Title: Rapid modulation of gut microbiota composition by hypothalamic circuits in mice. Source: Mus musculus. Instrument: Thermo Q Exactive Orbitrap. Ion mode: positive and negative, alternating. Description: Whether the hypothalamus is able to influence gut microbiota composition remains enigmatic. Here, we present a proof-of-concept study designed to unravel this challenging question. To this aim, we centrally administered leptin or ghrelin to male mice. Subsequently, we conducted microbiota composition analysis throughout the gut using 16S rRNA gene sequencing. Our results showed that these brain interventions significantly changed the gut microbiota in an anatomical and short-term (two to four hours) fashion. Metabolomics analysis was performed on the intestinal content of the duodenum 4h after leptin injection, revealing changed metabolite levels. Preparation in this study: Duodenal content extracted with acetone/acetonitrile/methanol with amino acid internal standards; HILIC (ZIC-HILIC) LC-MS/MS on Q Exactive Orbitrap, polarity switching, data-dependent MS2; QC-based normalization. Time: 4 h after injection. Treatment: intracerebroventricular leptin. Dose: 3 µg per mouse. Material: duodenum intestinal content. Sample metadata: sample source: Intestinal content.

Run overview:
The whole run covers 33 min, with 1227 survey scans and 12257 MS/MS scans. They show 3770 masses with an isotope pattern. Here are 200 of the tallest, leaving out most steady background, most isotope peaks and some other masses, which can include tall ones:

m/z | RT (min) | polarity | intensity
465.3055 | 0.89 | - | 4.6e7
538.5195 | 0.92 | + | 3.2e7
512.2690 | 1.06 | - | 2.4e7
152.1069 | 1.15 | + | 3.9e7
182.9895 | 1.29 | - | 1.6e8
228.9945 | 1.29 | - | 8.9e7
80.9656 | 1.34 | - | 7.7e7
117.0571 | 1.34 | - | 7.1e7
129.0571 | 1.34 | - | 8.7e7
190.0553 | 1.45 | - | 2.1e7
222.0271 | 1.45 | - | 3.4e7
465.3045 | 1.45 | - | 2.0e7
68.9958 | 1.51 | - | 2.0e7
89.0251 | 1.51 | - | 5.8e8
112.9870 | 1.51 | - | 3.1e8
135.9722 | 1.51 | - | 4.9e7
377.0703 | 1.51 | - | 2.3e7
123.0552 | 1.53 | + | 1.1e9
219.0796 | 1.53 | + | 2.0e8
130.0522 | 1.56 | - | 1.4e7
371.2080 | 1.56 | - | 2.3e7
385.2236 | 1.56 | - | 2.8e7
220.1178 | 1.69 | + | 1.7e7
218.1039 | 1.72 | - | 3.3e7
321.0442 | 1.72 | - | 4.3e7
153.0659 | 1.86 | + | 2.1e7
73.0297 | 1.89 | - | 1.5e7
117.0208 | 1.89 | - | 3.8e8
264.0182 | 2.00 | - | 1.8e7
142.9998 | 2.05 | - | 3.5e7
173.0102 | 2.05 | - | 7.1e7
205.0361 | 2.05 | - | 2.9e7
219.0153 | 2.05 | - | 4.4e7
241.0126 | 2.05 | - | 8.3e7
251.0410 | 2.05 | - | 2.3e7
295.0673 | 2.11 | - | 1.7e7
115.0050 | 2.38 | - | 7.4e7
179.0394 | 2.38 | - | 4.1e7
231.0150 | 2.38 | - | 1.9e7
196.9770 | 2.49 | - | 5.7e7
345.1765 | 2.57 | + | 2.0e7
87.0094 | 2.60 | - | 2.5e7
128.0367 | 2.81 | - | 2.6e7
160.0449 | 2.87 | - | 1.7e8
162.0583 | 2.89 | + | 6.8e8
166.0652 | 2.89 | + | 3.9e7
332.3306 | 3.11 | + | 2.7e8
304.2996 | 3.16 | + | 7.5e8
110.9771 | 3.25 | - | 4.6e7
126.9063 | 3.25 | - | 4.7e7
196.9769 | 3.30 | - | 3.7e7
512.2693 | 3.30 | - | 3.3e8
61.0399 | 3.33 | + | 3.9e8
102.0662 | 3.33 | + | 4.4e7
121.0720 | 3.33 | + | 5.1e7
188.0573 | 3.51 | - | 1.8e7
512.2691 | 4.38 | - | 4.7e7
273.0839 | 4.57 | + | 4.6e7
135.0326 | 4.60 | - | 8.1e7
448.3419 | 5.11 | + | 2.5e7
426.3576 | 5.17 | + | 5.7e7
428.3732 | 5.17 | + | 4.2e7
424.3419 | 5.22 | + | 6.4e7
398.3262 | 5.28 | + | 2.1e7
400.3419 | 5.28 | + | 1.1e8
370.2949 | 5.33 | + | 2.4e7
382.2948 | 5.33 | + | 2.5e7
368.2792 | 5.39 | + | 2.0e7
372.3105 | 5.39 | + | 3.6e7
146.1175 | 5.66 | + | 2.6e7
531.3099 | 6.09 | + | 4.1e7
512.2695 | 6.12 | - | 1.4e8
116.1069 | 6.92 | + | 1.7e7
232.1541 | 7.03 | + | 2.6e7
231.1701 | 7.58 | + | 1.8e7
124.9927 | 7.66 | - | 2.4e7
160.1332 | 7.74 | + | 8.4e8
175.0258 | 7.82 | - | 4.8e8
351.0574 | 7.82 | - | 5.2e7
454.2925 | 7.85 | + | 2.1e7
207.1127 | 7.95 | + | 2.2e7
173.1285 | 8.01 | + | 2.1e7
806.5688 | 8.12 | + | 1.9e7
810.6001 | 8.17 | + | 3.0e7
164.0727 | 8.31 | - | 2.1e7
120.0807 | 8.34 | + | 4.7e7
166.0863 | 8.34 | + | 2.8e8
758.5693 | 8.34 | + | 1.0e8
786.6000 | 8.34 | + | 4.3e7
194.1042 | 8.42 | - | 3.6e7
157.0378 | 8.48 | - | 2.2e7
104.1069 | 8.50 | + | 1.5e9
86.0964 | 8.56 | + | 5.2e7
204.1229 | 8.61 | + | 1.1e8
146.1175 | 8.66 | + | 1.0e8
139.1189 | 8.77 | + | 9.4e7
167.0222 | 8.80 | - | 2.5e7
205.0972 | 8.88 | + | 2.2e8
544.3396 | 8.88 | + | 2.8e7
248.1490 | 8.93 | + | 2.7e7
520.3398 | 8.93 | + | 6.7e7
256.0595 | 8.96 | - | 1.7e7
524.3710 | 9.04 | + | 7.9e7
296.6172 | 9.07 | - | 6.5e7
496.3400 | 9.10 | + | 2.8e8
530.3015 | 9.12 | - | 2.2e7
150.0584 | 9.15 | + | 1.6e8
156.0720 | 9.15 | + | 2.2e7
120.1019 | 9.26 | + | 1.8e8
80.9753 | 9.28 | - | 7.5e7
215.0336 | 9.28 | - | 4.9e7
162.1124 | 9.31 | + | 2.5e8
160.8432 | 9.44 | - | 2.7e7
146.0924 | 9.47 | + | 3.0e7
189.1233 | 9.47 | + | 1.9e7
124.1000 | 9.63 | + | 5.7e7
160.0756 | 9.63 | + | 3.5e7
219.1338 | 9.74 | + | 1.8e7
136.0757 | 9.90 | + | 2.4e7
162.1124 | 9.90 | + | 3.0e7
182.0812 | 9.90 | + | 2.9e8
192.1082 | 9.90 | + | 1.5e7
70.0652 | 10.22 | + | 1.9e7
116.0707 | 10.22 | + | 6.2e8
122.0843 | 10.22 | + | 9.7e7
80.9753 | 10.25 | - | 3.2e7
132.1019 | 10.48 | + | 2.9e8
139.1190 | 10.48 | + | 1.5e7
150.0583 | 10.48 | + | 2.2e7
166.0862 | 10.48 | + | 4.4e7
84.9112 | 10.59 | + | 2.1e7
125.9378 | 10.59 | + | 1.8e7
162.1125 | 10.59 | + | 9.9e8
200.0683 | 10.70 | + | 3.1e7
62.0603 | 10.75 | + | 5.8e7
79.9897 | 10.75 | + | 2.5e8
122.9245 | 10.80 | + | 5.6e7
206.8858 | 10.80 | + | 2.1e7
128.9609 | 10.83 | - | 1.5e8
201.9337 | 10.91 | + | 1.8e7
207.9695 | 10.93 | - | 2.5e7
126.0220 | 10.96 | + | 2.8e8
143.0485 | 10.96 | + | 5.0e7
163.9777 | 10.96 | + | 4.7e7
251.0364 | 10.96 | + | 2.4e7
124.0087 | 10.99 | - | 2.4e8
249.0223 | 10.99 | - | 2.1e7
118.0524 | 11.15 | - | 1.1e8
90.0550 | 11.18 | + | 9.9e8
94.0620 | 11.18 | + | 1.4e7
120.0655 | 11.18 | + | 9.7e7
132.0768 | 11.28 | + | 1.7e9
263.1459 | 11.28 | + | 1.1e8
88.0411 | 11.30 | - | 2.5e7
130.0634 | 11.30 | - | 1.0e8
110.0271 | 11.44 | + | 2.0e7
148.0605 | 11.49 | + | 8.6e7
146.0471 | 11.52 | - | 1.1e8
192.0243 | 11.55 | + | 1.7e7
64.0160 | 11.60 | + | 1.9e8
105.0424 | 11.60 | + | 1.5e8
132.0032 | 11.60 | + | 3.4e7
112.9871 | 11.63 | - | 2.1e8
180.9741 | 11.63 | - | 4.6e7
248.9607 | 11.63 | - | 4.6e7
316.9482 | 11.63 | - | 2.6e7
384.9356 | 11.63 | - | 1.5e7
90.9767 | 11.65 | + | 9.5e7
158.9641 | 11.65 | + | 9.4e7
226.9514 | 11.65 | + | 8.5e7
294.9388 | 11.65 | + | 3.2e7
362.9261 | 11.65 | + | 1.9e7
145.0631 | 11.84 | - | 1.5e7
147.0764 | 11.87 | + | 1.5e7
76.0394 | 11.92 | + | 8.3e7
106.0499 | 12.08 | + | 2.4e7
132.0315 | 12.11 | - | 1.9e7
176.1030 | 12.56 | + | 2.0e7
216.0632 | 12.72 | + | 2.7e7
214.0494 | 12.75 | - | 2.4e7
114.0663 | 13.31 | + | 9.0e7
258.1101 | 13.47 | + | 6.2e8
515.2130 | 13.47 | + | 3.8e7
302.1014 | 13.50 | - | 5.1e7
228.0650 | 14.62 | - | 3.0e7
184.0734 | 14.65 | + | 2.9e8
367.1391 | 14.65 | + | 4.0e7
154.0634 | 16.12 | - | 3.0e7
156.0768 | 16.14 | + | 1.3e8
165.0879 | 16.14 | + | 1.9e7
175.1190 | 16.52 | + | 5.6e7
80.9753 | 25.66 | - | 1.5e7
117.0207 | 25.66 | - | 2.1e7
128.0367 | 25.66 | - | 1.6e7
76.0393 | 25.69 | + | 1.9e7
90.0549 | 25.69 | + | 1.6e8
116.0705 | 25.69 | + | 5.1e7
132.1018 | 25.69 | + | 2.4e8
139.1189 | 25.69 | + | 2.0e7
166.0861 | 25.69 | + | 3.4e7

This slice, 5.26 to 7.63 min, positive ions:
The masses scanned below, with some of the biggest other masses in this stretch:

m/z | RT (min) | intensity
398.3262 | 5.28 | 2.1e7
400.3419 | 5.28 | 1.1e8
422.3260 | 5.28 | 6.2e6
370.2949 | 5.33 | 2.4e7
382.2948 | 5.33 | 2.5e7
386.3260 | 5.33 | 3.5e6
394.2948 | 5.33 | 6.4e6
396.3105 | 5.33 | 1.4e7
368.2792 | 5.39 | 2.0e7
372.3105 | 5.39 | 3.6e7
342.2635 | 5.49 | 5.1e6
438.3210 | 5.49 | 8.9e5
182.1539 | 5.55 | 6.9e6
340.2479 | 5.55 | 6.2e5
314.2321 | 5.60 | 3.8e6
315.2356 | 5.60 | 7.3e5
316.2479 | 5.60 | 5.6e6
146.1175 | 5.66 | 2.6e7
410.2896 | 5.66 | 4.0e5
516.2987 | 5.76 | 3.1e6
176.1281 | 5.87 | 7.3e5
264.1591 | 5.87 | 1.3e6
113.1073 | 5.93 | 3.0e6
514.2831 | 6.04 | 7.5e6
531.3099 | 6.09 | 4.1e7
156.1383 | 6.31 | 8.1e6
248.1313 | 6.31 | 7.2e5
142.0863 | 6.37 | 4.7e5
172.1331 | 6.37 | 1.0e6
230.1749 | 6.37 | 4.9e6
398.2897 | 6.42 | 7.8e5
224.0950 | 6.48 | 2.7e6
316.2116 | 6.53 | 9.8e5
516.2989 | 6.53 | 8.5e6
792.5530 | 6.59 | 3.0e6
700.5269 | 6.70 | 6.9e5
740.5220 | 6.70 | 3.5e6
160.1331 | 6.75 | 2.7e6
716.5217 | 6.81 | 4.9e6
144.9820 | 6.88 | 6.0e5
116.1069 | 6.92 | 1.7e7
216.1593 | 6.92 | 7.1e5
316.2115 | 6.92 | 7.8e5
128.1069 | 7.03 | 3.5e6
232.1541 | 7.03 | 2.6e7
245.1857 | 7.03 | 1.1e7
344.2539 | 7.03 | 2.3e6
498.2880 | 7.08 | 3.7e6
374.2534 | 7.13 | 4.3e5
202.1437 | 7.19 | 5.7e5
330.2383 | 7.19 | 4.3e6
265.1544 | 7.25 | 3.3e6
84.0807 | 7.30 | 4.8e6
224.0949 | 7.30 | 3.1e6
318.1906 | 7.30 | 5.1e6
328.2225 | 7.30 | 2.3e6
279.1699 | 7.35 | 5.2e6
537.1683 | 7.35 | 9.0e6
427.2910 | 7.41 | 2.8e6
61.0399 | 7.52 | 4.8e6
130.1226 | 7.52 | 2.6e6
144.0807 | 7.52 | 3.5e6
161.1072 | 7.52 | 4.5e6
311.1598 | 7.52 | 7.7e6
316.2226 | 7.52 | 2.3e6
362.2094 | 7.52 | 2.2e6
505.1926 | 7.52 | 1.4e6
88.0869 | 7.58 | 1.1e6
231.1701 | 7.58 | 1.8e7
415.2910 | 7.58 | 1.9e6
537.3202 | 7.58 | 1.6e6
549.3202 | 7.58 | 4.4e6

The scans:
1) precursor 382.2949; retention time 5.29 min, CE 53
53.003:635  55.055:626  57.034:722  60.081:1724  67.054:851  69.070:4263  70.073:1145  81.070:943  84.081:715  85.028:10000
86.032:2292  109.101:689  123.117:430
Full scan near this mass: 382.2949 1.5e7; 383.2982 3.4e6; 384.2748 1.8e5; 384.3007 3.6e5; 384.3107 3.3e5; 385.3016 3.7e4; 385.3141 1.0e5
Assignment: The ion is C22H40NO4+. Class: Fatty Acyls.
Annotated peaks: m/z 123.117 C9H15+; m/z 109.101 C8H13+; m/z 85.028 C4H5O2+; m/z 84.081 C5H10N+; m/z 81.070 C6H9+; m/z 69.070 C5H9+; m/z 67.054 C5H7+; m/z 60.081 C3H10N+; m/z 57.034 C3H5O+; m/z 55.055 C4H7+; m/z 53.003 C3HO+

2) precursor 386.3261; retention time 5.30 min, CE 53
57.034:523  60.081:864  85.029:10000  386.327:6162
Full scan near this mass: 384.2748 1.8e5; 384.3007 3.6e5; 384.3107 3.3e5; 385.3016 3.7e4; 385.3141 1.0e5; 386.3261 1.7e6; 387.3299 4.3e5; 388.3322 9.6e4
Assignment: The ion is C22H44NO4+. Class: Fatty Acyls.
Annotated peaks: m/z 386.327 C22H44NO4+ (precursor); m/z 85.029 C4H5O2+; m/z 60.081 C3H10N+; m/z 57.034 C3H5O+

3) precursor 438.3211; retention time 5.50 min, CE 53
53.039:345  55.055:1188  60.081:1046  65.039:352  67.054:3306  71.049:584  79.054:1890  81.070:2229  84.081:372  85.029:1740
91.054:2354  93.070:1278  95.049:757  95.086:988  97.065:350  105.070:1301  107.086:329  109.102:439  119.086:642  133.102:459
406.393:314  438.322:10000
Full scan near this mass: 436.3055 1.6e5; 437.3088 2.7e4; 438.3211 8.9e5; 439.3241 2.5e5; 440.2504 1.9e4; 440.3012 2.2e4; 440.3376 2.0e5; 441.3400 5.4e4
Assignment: [M+H]+ of CAR 18:3;O, C25H43NO5 (rule-based lipid annotation).
Annotated peaks: m/z 438.322 C25H44NO5+ (precursor); m/z 133.102 C10H13+; m/z 119.086 C9H11+; m/z 109.102 C8H13+; m/z 107.086 C8H11+; m/z 105.070 C8H9+; m/z 97.065 C6H9O+; m/z 95.086 C7H11+; m/z 95.049 C6H7O+; m/z 93.070 C7H9+; m/z 91.054 C7H7+; m/z 85.029 C4H5O2+; m/z 84.081 C5H10N+; m/z 81.070 C6H9+; m/z 79.054 C6H7+; m/z 71.049 C4H7O+; m/z 67.054 C5H7+; m/z 65.039 C5H5+; m/z 60.081 C3H10N+; m/z 55.055 C4H7+; m/z 53.039 C4H5+

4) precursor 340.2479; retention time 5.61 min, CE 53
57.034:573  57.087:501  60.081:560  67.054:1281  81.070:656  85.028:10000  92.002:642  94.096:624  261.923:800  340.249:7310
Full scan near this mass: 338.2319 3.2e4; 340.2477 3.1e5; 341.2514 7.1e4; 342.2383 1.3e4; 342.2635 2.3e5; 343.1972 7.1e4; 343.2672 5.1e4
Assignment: The ion is C19H34NO4+. Class: Fatty Acyls.
Annotated peaks: m/z 340.249 C19H34NO4+ (precursor); m/z 85.028 C4H5O2+; m/z 81.070 C6H9+; m/z 67.054 C5H7+; m/z 60.081 C3H10N+; m/z 57.034 C3H5O+

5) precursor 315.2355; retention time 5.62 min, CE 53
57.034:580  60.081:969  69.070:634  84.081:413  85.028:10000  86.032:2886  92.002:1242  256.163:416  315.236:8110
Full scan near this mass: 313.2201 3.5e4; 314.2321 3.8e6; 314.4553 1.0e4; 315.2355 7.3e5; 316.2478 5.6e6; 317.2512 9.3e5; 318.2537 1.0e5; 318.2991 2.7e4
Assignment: Tentative composition C17H32NO4+. Class: Fatty Acyls. The selected precursor is its M+1 isotope peak.

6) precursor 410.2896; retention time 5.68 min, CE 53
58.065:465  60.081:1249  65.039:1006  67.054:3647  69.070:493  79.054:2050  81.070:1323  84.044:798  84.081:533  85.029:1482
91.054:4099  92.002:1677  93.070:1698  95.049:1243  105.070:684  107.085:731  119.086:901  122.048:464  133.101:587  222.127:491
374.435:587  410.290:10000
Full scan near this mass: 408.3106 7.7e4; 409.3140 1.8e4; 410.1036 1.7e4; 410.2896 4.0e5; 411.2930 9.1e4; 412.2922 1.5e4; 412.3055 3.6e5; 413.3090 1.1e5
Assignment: A weak lead: CAR 16:3;O, C23H39NO5, [M+H]+.
Annotated peaks: m/z 410.290 C23H40NO5+ (precursor); m/z 133.101 C10H13+; m/z 119.086 C9H11+; m/z 107.085 C8H11+; m/z 105.070 C8H9+; m/z 95.049 C6H7O+; m/z 93.070 C7H9+; m/z 91.054 C7H7+; m/z 85.029 C4H5O2+; m/z 84.081 C5H10N+; m/z 84.044 C4H6NO+; m/z 81.070 C6H9+; m/z 79.054 C6H7+; m/z 69.070 C5H9+; m/z 67.054 C5H7+; m/z 65.039 C5H5+; m/z 60.081 C3H10N+; m/z 58.065 C3H8N+

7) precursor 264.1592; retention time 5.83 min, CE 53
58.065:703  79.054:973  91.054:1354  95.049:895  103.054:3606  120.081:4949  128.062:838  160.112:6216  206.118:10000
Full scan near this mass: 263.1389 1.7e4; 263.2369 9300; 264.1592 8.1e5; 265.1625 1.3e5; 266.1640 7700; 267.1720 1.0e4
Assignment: The ion is C15H22NO3+. Class: Carboxylic acids and derivatives.
Annotated peaks: m/z 206.118 C12H16NO2+; m/z 160.112 C11H14N+; m/z 120.081 C8H10N+; m/z 103.054 C8H7+; m/z 95.049 C6H7O+; m/z 91.054 C7H7+; m/z 79.054 C6H7+; m/z 58.065 C3H8N+

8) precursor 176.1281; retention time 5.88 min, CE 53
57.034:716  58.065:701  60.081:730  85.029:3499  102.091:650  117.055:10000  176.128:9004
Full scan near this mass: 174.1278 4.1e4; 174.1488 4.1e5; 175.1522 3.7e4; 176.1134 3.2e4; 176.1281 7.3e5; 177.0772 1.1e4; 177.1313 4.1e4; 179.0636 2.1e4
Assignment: The ion is C8H18NO3+.
Annotated peaks: m/z 176.128 C8H18NO3+ (precursor); m/z 117.055 C5H9O3+; m/z 102.091 C5H12NO+; m/z 85.029 C4H5O2+; m/z 60.081 C3H10N+; m/z 58.065 C3H8N+; m/z 57.034 C3H5O+

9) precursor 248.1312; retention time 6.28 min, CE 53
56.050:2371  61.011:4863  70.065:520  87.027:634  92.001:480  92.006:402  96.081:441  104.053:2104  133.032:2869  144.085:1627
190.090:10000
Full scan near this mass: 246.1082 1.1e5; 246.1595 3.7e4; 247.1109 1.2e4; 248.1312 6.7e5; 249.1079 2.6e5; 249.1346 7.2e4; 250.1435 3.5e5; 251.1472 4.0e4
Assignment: Ion C11H22NO3S+, likely [M+H]+ of C11H21NO3S; structure open. Class: Carboxylic acids and derivatives.
Annotated peaks: m/z 190.090 C8H16NO2S+; m/z 144.085 C7H14NS+; m/z 133.032 C5H9O2S+; m/z 104.053 C4H10NS+; m/z 96.081 C6H10N+; m/z 87.027 C4H7S+; m/z 70.065 C4H8N+; m/z 61.011 C2H5S+; m/z 56.050 C3H6N+

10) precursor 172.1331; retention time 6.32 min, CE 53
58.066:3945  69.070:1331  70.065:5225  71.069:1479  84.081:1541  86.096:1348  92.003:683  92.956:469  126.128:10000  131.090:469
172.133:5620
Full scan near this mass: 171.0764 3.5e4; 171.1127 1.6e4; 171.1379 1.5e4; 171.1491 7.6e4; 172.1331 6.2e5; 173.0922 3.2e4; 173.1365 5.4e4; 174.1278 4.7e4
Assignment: The ion is C9H18NO2+. Class: Carboxylic acids and derivatives.
Annotated peaks: m/z 172.133 C9H18NO2+ (precursor); m/z 126.128 C8H16N+; m/z 86.096 C5H12N+; m/z 84.081 C5H10N+; m/z 70.065 C4H8N+; m/z 69.070 C5H9+; m/z 58.066 C3H8N+

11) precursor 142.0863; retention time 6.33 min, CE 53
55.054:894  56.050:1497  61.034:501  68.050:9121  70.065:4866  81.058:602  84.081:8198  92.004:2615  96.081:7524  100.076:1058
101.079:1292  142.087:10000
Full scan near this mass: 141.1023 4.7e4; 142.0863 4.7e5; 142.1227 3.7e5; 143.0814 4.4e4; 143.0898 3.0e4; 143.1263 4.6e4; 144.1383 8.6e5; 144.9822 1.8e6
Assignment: The ion is C7H12NO2+.
Annotated peaks: m/z 142.087 C7H12NO2+ (precursor); m/z 100.076 C5H10NO+; m/z 96.081 C6H10N+; m/z 84.081 C5H10N+; m/z 70.065 C4H8N+; m/z 68.050 C4H6N+; m/z 56.050 C3H6N+; m/z 55.054 C4H7+

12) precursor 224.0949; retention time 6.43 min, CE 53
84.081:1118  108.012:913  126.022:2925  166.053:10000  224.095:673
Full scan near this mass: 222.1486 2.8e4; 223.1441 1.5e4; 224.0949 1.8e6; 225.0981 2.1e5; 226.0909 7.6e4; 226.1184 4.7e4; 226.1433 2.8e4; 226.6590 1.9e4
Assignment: Level 4: C8H17NO4S | [M+H]+.
Annotated peaks: m/z 224.095 C8H18NO4S+ (precursor); m/z 166.053 C5H12NO3S+; m/z 126.022 C2H8NO3S+; m/z 108.012 C2H6NO2S+; m/z 84.081 C5H10N+

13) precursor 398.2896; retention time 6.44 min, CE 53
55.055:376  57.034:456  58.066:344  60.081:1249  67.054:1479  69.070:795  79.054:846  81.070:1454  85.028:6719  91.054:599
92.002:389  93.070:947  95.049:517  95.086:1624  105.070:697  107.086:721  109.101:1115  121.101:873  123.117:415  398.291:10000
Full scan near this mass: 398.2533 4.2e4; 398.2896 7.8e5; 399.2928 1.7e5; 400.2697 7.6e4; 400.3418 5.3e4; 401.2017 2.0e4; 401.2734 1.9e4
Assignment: Fragments are those of a acylcarnitine. Mass fits CAR 15:2;O, C22H39NO5, as [M+H]+. Only the carbons, unsaturation and extra oxygens of the chain are known.
Annotated peaks: m/z 398.291 C22H40NO5+ (precursor); m/z 123.117 C9H15+; m/z 121.101 C9H13+; m/z 109.101 C8H13+; m/z 107.086 C8H11+; m/z 105.070 C8H9+; m/z 95.086 C7H11+; m/z 95.049 C6H7O+; m/z 93.070 C7H9+; m/z 91.054 C7H7+; m/z 85.028 C4H5O2+; m/z 81.070 C6H9+; m/z 79.054 C6H7+; m/z 69.070 C5H9+; m/z 67.054 C5H7+; m/z 60.081 C3H10N+; m/z 58.066 C3H8N+; m/z 57.034 C3H5O+; m/z 55.055 C4H7+

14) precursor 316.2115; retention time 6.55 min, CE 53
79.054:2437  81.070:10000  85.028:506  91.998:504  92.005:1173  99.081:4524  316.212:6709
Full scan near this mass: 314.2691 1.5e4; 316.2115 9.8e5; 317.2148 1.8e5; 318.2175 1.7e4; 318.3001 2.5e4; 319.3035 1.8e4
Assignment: The ion is C16H30NO5+.
Annotated peaks: m/z 316.212 C16H30NO5+ (precursor); m/z 99.081 C6H11O+; m/z 91.998 CH2NO4+; m/z 85.028 C4H5O2+; m/z 81.070 C6H9+; m/z 79.054 C6H7+

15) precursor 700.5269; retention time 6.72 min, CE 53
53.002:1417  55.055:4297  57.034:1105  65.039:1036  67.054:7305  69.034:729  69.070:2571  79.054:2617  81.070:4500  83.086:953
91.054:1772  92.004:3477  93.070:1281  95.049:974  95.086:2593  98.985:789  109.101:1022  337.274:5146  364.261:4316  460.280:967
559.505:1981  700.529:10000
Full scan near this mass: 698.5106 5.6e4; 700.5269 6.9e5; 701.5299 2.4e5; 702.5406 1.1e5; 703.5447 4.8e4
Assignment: Ion C39H75NO7P+, likely [M+H]+ of C39H74NO7P; structure open. Class: Glycerophospholipids.
Annotated peaks: m/z 700.529 C39H75NO7P+ (precursor); m/z 364.261 C18H39NO4P+; m/z 337.274 C21H37O3+; m/z 109.101 C8H13+; m/z 98.985 H4O4P+; m/z 95.086 C7H11+; m/z 95.049 C6H7O+; m/z 93.070 C7H9+; m/z 91.054 C7H7+; m/z 83.086 C6H11+; m/z 81.070 C6H9+; m/z 79.054 C6H7+; m/z 69.070 C5H9+; m/z 69.034 C4H5O+; m/z 67.054 C5H7+; m/z 65.039 C5H5+; m/z 57.034 C3H5O+; m/z 55.055 C4H7+; m/z 53.002 C3HO+

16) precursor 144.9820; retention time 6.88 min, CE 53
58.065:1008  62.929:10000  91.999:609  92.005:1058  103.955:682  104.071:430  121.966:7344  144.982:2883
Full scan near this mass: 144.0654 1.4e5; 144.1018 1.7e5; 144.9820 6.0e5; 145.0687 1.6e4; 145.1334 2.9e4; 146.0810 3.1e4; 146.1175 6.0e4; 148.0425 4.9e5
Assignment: Likely inorganic or metal-containing ion.

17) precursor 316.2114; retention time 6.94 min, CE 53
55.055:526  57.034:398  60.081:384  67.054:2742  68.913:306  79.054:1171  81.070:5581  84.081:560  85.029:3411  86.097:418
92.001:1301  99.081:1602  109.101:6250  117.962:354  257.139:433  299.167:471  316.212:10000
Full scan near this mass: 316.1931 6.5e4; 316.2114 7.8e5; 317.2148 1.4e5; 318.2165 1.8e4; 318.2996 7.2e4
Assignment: Fragments are those of a acylcarnitine. Mass fits CAR 9:1;O, C16H29NO5, as [M+H]+.
Annotated peaks: m/z 316.212 C16H30NO5+ (precursor); m/z 257.139 C13H21O5+; m/z 109.101 C8H13+; m/z 99.081 C6H11O+; m/z 86.097 C5H12N+; m/z 85.029 C4H5O2+; m/z 84.081 C5H10N+; m/z 81.070 C6H9+; m/z 79.054 C6H7+; m/z 67.054 C5H7+; m/z 60.081 C3H10N+; m/z 57.034 C3H5O+; m/z 55.055 C4H7+

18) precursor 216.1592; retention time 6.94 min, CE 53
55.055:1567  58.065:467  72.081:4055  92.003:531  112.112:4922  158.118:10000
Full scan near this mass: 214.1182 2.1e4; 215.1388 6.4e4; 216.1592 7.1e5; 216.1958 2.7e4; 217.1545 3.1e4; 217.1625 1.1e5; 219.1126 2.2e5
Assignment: The ion is C11H22NO3+. Class: Carboxylic acids and derivatives.
Annotated peaks: m/z 158.118 C8H16NO2+; m/z 112.112 C7H14N+; m/z 72.081 C4H10N+; m/z 58.065 C3H8N+; m/z 55.055 C4H7+

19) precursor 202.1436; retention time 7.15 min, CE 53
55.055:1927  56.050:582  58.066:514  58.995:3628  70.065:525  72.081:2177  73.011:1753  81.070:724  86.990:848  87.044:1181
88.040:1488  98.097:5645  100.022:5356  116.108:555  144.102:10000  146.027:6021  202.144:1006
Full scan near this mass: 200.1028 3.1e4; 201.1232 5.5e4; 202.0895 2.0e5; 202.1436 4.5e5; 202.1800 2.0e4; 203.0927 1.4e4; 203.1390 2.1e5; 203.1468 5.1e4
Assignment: Ion C10H20NO3+, likely [M+H]+ of C10H19NO3; structure open. Class: Carboxylic acids and derivatives.
Annotated peaks: m/z 202.144 C10H20NO3+ (precursor); m/z 144.102 C7H14NO2+; m/z 116.108 C6H14NO+; m/z 98.097 C6H12N+; m/z 88.040 C3H6NO2+; m/z 87.044 C4H7O2+; m/z 81.070 C6H9+; m/z 72.081 C4H10N+; m/z 70.065 C4H8N+; m/z 58.066 C3H8N+; m/z 56.050 C3H6N+; m/z 55.055 C4H7+

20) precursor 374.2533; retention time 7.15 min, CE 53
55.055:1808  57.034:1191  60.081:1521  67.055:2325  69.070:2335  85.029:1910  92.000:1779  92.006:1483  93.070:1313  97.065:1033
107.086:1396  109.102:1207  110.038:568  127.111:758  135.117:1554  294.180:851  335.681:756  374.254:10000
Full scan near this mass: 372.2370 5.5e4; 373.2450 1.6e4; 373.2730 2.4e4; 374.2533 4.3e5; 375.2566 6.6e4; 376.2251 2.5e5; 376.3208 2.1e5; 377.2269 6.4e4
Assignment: [M+H]+ of CAR 12:1;O2, C19H35NO6 (rule-based lipid annotation). Only the carbons, unsaturation and extra oxygens of the chain are known.
Annotated peaks: m/z 374.254 C19H36NO6+ (precursor); m/z 135.117 C10H15+; m/z 127.111 C8H15O+; m/z 109.102 C8H13+; m/z 107.086 C8H11+; m/z 97.065 C6H9O+; m/z 93.070 C7H9+; m/z 85.029 C4H5O2+; m/z 69.070 C5H9+; m/z 67.055 C5H7+; m/z 60.081 C3H10N+; m/z 57.034 C3H5O+; m/z 55.055 C4H7+

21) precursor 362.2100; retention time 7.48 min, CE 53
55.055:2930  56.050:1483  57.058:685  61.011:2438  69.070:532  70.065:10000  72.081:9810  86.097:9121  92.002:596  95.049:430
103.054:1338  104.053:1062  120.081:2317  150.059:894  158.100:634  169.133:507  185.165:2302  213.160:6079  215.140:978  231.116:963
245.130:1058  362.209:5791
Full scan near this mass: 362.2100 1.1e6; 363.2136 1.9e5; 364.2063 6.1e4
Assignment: Small ions: 169.133 C9H17N2O+, 120.081 C8H10N+, 103.054 C8H7+, 86.097 C5H12N+, 72.081 C4H10N+, 70.065 C4H8N+, 69.070 C5H9+, 56.050 C3H6N+, 55.055 C4H7+. Possible markers: 120.081 (phenylalanine immonium), 86.097 (leucine or isoleucine immonium), 70.065 (proline immonium). Candidate ion formulas, none certain: C16H32N3O4S+ 0.09.

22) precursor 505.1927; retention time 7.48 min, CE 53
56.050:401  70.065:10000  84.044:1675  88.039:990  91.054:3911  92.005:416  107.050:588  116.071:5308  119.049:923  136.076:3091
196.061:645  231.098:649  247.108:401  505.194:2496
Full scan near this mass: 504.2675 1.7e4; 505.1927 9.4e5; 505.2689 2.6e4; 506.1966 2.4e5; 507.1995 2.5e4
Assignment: Ion C23H29N4O9+, likely [M+H]+ of C23H28N4O9; structure open. Class: Polypeptides.
Structure candidates for C23H28N4O9 [M+H]+, most likely first: O=C(O)CC(NC(=O)C(Cc1ccc(O)cc1)NC(=O)C1CCC(=O)N1)C(=O)N1CCCC1C(=O)O (in silico): 20%; something else: 80%
Annotated peaks: m/z 505.194 C23H29N4O9+ (precursor); m/z 247.108 C13H15N2O3+; m/z 231.098 C9H15N2O5+; m/z 196.061 C9H10NO4+; m/z 136.076 C8H10NO+; m/z 119.049 C8H7O+; m/z 116.071 C5H10NO2+; m/z 107.050 C7H7O+; m/z 91.054 C7H7+; m/z 88.039 C3H6NO2+; m/z 84.044 C4H6NO+; m/z 70.065 C4H8N+; m/z 56.050 C3H6N+

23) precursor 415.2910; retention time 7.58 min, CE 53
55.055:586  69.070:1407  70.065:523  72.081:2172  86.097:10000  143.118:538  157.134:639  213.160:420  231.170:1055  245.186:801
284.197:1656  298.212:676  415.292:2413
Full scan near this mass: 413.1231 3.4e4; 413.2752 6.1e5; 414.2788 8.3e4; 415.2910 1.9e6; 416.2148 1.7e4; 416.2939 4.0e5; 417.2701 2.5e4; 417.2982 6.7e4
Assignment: Ion C20H39N4O5+, likely [M+H]+ of C20H38N4O5; structure open. Class: Polypeptides.
Structure candidates for C20H38N4O5 [M+H]+, most likely first: CCC(C)C(NC(=O)C(NC(=O)C(NC(=O)C(C)N)C(C)CC)C(C)C)C(=O)O (in silico): 7%; CCC(C)C(NC(=O)C(C)N)C(=O)NC(C(=O)NC(CC(C)C)C(=O)O)C(C)C (in silico): 3%; something else: 90%
Annotated peaks: m/z 415.292 C20H39N4O5+ (precursor); m/z 284.197 C14H26N3O3+; m/z 245.186 C12H25N2O3+; m/z 231.170 C11H23N2O3+; m/z 213.160 C11H21N2O2+; m/z 157.134 C8H17N2O+; m/z 143.118 C7H15N2O+; m/z 86.097 C5H12N+; m/z 72.081 C4H10N+; m/z 70.065 C4H8N+; m/z 69.070 C5H9+; m/z 55.055 C4H7+

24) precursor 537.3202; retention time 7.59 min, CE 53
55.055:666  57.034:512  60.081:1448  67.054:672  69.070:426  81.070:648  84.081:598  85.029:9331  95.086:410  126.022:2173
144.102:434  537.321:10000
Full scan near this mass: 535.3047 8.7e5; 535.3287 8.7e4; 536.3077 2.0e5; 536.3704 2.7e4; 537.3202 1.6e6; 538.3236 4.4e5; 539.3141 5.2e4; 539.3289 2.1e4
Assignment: The ion is C25H49N2O8S+. Class: Fatty Acyls.
Annotated peaks: m/z 537.321 C25H49N2O8S+ (precursor); m/z 144.102 C7H14NO2+; m/z 126.022 C2H8NO3S+; m/z 95.086 C7H11+; m/z 85.029 C4H5O2+; m/z 84.081 C5H10N+; m/z 81.070 C6H9+; m/z 69.070 C5H9+; m/z 67.054 C5H7+; m/z 60.081 C3H10N+; m/z 57.034 C3H5O+; m/z 55.055 C4H7+

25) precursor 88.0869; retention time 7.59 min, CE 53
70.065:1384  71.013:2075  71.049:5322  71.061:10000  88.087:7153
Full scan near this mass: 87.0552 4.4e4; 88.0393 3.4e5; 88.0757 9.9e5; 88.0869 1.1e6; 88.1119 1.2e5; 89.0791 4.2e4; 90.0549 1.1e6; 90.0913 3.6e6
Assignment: Tentatively 1,1-Dimethylguanidine, CN(C)C(=N)N (C3H9N3, [M+H]+). Class: Organonitrogen compounds. The spectrum may be mixed.
Structure candidates for C3H9N3 [M+H]+, most likely first: 1,1-Dimethylguanidine, CN(C)C(=N)N: 61%; something else: 39%
Annotated peaks: m/z 88.087 C3H10N3+ (precursor); m/z 71.061 C3H7N2+

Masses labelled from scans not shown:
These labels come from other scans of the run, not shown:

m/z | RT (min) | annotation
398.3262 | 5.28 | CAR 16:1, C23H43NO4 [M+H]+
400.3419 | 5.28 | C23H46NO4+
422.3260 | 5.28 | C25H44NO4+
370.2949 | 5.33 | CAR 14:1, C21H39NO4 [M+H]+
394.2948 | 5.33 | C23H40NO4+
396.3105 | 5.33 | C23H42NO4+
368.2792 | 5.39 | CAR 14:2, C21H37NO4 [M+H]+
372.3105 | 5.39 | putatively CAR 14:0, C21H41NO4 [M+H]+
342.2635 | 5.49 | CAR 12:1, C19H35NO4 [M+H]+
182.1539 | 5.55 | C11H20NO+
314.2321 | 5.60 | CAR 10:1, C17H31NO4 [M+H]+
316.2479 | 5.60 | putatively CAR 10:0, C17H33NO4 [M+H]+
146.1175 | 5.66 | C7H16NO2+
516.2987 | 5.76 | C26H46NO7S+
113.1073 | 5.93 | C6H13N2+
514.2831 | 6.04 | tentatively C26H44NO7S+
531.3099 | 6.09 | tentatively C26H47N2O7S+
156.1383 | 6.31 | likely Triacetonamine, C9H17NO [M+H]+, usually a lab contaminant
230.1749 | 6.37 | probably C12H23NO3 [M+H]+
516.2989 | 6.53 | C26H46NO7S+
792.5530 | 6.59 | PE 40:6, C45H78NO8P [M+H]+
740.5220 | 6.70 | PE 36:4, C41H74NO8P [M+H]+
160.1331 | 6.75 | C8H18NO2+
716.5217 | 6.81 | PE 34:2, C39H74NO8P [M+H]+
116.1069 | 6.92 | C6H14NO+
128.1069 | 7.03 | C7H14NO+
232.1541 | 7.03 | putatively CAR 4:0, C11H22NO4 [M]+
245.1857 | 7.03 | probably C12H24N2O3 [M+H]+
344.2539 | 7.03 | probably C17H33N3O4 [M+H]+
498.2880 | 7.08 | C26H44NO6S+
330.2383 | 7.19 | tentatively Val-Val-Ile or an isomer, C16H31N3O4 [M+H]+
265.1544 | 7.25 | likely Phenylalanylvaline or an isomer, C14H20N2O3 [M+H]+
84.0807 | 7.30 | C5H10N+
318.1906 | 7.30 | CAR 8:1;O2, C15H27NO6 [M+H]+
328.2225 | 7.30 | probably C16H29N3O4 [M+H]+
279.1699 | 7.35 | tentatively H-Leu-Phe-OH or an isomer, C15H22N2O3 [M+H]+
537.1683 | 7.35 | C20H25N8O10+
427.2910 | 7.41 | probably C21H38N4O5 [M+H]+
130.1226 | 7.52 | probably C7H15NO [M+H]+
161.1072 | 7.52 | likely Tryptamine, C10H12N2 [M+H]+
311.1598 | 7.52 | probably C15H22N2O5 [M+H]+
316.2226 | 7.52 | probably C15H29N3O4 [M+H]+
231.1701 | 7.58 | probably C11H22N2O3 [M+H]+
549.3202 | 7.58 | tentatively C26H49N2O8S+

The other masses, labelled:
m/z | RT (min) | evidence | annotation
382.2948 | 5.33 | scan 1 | C22H40NO4+
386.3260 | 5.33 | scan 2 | C22H44NO4+
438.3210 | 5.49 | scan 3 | CAR 18:3;O, C25H43NO5 [M+H]+
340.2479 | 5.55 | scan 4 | C19H34NO4+
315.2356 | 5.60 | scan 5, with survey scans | probably an isotope peak of 314.2321
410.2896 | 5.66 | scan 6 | tentatively CAR 16:3;O, C23H39NO5 [M+H]+
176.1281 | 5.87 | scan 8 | C8H18NO3+
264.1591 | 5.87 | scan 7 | C15H22NO3+
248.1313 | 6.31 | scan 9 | probably C11H21NO3S [M+H]+
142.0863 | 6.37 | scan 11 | C7H12NO2+
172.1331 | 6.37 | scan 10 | C9H18NO2+
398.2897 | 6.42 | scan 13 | CAR 15:2;O, C22H39NO5 [M+H]+
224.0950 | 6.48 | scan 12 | probably C8H17NO4S [M+H]+
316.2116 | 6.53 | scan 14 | C16H30NO5+
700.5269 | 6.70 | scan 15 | probably C39H74NO7P [M+H]+
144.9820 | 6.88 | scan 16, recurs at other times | probably an inorganic or metal-containing ion (perhaps background, or a peak's tail)
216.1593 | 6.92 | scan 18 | C11H22NO3+
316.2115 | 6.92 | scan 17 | CAR 9:1;O, C16H29NO5 [M+H]+
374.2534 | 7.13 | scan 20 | CAR 12:1;O2, C19H35NO6 [M+H]+
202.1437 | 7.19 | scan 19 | probably C10H19NO3 [M+H]+
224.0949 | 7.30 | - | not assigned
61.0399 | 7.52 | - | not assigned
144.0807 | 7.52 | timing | probably [M+H-NH3]+ of the molecule that gives 161.1072 (likely Tryptamine)
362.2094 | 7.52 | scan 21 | not assigned
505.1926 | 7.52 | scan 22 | probably C23H28N4O9 [M+H]+
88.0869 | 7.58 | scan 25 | tentatively 1,1-Dimethylguanidine, C3H9N3 [M+H]+ (the spectrum may be mixed)
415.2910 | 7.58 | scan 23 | probably C20H38N4O5 [M+H]+
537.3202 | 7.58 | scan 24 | C25H49N2O8S+

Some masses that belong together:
- At 7.52 min, 2 masses probably come from one molecule, likely Tryptamine (C10H12N2): 161.1072 [M+H]+ and 144.0807 [M+H-NH3]+.